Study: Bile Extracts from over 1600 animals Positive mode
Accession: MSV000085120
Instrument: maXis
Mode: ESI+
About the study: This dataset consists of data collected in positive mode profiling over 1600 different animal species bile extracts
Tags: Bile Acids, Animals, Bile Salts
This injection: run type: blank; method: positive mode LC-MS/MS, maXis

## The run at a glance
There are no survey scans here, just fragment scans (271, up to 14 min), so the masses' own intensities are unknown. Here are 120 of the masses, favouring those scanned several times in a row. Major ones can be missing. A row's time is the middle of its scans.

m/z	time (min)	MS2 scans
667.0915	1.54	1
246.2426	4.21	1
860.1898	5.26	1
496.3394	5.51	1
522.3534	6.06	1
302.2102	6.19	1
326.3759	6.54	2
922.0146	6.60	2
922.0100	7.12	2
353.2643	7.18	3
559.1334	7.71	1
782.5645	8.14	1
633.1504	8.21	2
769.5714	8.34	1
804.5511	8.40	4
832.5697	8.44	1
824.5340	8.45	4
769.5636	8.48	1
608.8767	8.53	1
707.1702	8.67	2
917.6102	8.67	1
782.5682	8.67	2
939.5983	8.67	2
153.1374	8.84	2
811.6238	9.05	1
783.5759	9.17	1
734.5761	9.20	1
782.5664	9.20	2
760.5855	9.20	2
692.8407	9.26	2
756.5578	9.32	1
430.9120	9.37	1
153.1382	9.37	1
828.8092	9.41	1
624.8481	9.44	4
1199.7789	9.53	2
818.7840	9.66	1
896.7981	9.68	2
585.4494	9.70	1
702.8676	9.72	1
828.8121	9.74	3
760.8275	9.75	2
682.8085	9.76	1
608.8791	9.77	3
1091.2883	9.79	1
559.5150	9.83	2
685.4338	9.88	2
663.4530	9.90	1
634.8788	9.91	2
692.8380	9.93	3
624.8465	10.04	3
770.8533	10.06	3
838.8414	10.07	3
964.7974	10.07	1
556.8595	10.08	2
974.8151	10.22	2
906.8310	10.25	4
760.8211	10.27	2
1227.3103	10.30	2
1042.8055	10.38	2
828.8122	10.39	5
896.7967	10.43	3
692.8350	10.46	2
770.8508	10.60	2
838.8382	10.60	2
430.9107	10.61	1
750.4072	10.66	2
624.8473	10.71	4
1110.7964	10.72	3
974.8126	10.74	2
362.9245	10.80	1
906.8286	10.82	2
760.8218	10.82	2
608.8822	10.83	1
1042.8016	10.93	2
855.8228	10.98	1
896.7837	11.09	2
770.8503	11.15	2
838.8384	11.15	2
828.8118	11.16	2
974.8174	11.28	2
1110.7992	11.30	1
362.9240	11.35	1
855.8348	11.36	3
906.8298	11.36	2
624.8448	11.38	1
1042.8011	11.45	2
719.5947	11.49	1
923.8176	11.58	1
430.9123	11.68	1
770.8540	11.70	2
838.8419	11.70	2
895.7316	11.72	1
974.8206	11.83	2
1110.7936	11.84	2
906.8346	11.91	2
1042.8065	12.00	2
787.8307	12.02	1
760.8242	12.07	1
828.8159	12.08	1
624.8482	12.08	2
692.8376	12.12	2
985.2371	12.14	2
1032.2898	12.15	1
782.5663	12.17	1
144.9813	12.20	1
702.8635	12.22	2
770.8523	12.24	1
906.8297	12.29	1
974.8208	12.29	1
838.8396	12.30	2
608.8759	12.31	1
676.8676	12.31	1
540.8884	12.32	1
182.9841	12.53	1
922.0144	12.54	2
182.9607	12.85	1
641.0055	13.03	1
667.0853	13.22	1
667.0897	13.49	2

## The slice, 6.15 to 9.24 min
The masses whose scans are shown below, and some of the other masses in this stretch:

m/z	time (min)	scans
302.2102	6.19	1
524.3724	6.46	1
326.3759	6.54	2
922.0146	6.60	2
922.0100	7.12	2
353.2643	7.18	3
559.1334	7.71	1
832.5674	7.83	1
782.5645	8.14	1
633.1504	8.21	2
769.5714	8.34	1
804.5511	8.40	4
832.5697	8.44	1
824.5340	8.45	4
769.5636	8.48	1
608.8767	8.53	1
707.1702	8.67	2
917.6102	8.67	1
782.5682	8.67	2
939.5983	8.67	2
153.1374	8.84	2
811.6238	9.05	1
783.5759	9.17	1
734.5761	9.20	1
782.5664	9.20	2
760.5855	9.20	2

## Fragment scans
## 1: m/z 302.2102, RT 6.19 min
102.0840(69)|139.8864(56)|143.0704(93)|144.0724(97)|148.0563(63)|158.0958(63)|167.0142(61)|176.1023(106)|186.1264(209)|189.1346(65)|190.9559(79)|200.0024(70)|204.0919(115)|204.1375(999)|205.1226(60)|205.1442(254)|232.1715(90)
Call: Tentative formulas, best first: C19H28NO2+ 0.72. If right, neutral C19H27NO2, [M+H]+. If C19H28NO2+: fragment formulas: 205.1226 C13H17O2+, 204.1375 C13H18NO+, 186.1264 C13H16N+, 158.0958 C11H12N+.

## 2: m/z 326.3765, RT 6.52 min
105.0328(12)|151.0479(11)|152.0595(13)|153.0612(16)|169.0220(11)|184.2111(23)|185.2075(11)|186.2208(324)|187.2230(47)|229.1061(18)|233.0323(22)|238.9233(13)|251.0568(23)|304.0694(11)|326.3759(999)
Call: [M]+ of C22H48N; a weak lead is Didecyl-dimethylammonium, CCCCCCCCCC[N+](C)(C)CCCCCCCCCC or something close to it. A better scan would help confirm this.
Peaks:
- m/z 326.3759 C22H48N+ precursor
- m/z 186.2208 C12H28N+ (loss of C10H20)

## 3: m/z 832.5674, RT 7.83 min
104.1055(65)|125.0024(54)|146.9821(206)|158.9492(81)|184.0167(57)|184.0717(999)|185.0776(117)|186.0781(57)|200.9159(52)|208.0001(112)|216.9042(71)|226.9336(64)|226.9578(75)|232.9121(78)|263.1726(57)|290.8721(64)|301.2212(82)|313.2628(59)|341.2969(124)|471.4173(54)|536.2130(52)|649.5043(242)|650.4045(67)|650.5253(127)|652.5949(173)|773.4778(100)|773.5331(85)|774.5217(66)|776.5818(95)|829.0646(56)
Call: Likely formula C44H82NO11P ([M+H]+, ion C44H83NO11P+).
Possible structures for C44H82NO11P [M+H]+ (probability):
- p-isopgf2-pc, CCCCCCCCCCCCCCCC(=O)OCC(COP(=O)([O-])OCC[N+](C)(C)C)OC(=O)CCCC=CCC1C(O)CC(O)C1C=CC(O)CCCCC: 0.23
- CCCCCCCCCCCCCCCCOCC(COP(=O)([O-])OCC[N+](C)(C)C)OC(=O)CCCC=CCC1C2CC(OO2)C1C=CC(CCCCC)OO: 0.05
- CCC=CCC(O)C=CC1OC(O)CC(O)C1CC=CCCCC(=O)OC(COCCCCCCCCCCCCCCCC)COP(=O)([O-])OCC[N+](C)(C)C: 0.03
- other: 0.69
Peaks:
- m/z 774.5217 C41H77NO10P+ (loss of C3H6O)
- m/z 773.5331 C42H78O10P+ (loss of C2H5NO)
- m/z 650.4045 C32H61NO10P+ (loss of C12H22O)
- m/z 471.4173 C32H55O2+
- m/z 208.0001 C5H7NO6P+
- m/z 184.0717 C5H15NO4P+
- m/z 184.0167 C7H7NO3P+
- m/z 104.1055 C5H14NO+

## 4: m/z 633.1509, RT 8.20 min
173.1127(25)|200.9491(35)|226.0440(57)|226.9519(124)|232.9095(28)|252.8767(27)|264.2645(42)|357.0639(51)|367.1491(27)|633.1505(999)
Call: Likely siloxane background ion. A better scan would help confirm this.

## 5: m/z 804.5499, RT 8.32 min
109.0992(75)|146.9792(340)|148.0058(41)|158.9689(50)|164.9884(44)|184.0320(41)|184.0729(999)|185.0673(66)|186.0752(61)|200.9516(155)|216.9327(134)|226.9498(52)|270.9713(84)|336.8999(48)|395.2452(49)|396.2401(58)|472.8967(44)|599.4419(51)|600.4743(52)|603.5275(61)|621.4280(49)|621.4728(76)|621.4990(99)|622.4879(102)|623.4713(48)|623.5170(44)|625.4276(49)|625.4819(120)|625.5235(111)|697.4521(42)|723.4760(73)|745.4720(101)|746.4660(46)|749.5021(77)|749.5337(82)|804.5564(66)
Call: Likely formula C46H78NO8P ([M+H]+, ion C46H79NO8P+).
Peaks:
- m/z 804.5564 C46H79NO8P+ precursor
- m/z 745.4720 C43H70O8P+ (loss of C3H9N)
- m/z 723.4760 C44H68O6P+
- m/z 625.5235 C41H69O4+ (loss of C5H10NO4P)
- m/z 625.4276 C35H62O7P+ (loss of C11H17NO)
- m/z 621.4280 C36H62O6P+ (loss of C10H17NO2)
- m/z 600.4743 C34H67NO5P+
- m/z 599.4419 C34H64O6P+
- m/z 184.0729 C5H15NO4P+

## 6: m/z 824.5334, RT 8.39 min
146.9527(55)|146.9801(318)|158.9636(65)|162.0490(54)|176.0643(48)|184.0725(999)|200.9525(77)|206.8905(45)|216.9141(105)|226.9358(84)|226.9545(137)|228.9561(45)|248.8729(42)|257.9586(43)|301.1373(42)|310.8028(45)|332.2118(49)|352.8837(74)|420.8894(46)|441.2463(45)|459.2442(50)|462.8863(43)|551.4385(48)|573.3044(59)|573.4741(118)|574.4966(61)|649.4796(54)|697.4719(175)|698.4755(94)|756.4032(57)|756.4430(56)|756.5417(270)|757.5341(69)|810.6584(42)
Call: Tentative composition C45H79NO10P+. A better scan would help confirm this.
Peaks:
- m/z 757.5341 C42H78O9P+ (loss of C3HNO)
- m/z 698.4755 C38H69NO8P+ (loss of C7H10O2)
- m/z 184.0725 C5H15NO4P+

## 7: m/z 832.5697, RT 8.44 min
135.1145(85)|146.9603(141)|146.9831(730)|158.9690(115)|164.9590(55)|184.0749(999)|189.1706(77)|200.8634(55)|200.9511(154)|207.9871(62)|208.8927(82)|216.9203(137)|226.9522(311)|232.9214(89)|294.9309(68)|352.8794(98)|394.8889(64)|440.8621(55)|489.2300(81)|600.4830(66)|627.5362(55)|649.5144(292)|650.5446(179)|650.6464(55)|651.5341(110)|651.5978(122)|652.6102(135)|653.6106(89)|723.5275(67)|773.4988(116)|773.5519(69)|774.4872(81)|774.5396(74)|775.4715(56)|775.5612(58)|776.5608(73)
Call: Tentative composition C46H82NNaO8P+. What was isolated is the M+2 isotope of that ion.

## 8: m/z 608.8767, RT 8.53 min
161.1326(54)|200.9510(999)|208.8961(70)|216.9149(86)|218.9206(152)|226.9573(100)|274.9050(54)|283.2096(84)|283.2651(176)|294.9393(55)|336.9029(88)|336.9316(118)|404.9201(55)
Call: Likely inorganic or metal-containing ion.

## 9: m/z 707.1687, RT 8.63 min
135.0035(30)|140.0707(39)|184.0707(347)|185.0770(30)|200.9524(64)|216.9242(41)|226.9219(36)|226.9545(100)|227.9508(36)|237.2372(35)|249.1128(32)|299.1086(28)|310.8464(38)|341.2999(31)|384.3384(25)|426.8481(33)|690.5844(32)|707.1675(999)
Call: Likely siloxane background ion. A better scan would help confirm this.

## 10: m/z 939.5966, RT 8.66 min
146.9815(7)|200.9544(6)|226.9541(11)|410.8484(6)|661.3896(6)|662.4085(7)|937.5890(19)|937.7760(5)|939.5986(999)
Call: Tentative composition C51H88O13P+. A better scan would help confirm this.

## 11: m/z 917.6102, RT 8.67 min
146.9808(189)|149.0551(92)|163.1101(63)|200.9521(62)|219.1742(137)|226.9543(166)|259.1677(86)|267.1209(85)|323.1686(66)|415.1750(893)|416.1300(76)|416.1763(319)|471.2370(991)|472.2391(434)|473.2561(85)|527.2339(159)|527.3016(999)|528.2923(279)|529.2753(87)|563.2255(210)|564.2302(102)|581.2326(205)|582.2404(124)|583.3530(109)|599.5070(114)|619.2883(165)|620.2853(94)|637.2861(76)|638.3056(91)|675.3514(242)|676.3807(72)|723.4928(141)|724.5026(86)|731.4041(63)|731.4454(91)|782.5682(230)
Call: Tentatively CC(C)(C)c1cc(CCC(=O)OCC(CO)(COC(=O)CCc2cc(C(C)(C)C)c(O)c(C(C)(C)C)c2)COC(=O)CCc2cc(C(C)(C)C)c(O)c(C(C)(C)C)c2)cc(C(C)(C)C)c1O (C56H84O10, [M+H]+). A better scan would help confirm this.
Possible structures for C56H84O10 [M+H]+ (probability):
- CC(C)(C)c1cc(CCC(=O)OCC(CO)(COC(=O)CCc2cc(C(C)(C)C)c(O)c(C(C)(C)C)c2)COC(=O)CCc2cc(C(C)(C)C)c(O)c(C(C)(C)C)c2)cc(C(C)(C)C)c1O: 0.68
- other: 0.32
Peaks:
- m/z 731.4454 C45H63O8+ (loss of C11H22O2)
- m/z 723.4928 C48H67O5+ (loss of C8H18O5)
- m/z 675.3514 C40H51O9+
- m/z 619.2883 C36H43O9+
- m/z 599.5070 C39H67O4+
- m/z 581.2326 C32H37O10+
- m/z 563.2255 C32H35O9+
- m/z 529.2753 C30H41O8+
- m/z 527.3016 C31H43O7+
- m/z 473.2561 C27H37O7+
- m/z 471.2370 C27H35O7+
- m/z 415.1750 C23H27O7+
- m/z 323.1686 C14H27O8+
- m/z 267.1209 C14H19O5+
- m/z 259.1677 C17H23O2+
- m/z 219.1742 C15H23O+
- m/z 163.1101 C11H15O+

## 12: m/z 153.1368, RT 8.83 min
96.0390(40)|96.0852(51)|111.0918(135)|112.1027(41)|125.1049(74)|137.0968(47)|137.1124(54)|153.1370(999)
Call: Ion formula C9H17N2+; adduct and structure open. A better scan would help confirm this.

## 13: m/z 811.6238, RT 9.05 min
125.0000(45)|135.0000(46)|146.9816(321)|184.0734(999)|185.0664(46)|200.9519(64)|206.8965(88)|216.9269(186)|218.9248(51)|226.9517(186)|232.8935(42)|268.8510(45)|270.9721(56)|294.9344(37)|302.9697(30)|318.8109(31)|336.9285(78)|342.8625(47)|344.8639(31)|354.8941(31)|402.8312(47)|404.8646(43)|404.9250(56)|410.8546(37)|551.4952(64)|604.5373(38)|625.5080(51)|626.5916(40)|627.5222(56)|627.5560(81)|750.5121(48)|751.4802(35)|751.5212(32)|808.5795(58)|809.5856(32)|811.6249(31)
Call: Tentative composition C46H88N2O7P+. Another ion of the same compound would help confirm this.
Peaks:
- m/z 811.6249 C46H88N2O7P+ precursor
- m/z 184.0734 C5H15NO4P+
- m/z 125.0000 C2H6O4P+

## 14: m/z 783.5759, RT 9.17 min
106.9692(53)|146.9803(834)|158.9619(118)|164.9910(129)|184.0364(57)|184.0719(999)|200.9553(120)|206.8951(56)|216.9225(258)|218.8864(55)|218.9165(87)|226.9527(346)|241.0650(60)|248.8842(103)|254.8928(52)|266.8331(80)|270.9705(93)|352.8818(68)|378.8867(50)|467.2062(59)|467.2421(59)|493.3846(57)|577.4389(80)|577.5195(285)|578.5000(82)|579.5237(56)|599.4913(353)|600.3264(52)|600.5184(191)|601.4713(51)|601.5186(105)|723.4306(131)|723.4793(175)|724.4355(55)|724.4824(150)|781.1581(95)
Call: Tentative composition C42H82NNaO8P+. What was isolated is the M+1 isotope of that ion.

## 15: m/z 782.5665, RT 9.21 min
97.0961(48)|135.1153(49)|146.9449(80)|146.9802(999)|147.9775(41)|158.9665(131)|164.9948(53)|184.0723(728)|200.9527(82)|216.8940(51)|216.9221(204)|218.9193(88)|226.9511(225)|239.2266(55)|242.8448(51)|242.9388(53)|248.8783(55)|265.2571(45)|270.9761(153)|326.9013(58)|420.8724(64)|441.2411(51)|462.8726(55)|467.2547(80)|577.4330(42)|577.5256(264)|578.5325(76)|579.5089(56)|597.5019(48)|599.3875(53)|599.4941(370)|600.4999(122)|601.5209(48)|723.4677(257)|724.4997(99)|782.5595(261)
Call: Tentative composition C42H82NNaO8P+.

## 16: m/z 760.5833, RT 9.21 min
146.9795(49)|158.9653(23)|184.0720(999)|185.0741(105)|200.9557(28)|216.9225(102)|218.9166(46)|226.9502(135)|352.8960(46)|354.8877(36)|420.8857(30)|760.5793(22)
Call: Likely the lipid PC 34:1 (C42H82NO8P, [M+H]+). Another ion of the same compound would help confirm this.
Peaks:
- m/z 760.5793 C42H83NO8P+ precursor
- m/z 184.0720 C5H15NO4P+

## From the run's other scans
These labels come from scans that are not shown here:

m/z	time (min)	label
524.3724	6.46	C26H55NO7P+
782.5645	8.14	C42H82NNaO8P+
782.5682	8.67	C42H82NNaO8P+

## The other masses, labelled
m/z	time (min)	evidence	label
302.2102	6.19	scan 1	unlabelled
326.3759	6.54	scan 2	tentatively Didecyl-dimethylammonium or an isomer, C22H48N [M]+, usually a lab contaminant
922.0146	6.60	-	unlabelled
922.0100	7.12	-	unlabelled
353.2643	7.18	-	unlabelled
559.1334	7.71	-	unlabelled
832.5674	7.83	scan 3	probably C44H82NO11P [M+H]+
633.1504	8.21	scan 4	probably a siloxane background ion
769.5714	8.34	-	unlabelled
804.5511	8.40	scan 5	probably C46H78NO8P [M+H]+
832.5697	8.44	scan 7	perhaps an isotope peak of C46H82NNaO8P+
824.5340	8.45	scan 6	tentatively C45H79NO10P+
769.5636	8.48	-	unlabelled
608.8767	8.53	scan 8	probably an inorganic or metal-containing ion
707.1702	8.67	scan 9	probably a siloxane background ion
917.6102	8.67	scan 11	tentatively CC(C)(C)c1cc(CCC(=O)OCC(CO)(COC(=O)CCc2cc(C(C)(C)C)c(O)c(C(C)(C)C)c2)COC(=O)CCc2cc(C(C)(C)C)c(O)c(C(C)(C)C)c2)cc(C(C)(C)C)c1O, C56H84O10 [M+H]+, usually a lab contaminant
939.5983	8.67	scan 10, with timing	tentatively C51H88O13P+, though it may just be [M+Na]+ of the molecule that gives 917.6102 (C56H84O10), usually a lab contaminant
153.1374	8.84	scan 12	probably C9H17N2+
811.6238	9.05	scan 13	tentatively C46H88N2O7P+
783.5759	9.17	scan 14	perhaps an isotope peak of C42H82NNaO8P+
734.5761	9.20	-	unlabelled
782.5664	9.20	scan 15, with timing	probably [M+Na]+ of the molecule that gives 760.5855 (likely PC 34:1)
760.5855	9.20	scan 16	likely PC 34:1, C42H82NO8P [M+H]+

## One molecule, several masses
- At 9.20 min, 2 masses probably come from one molecule, likely PC 34:1 (C42H82NO8P): 760.5855 [M+H]+ and 782.5664 [M+Na]+.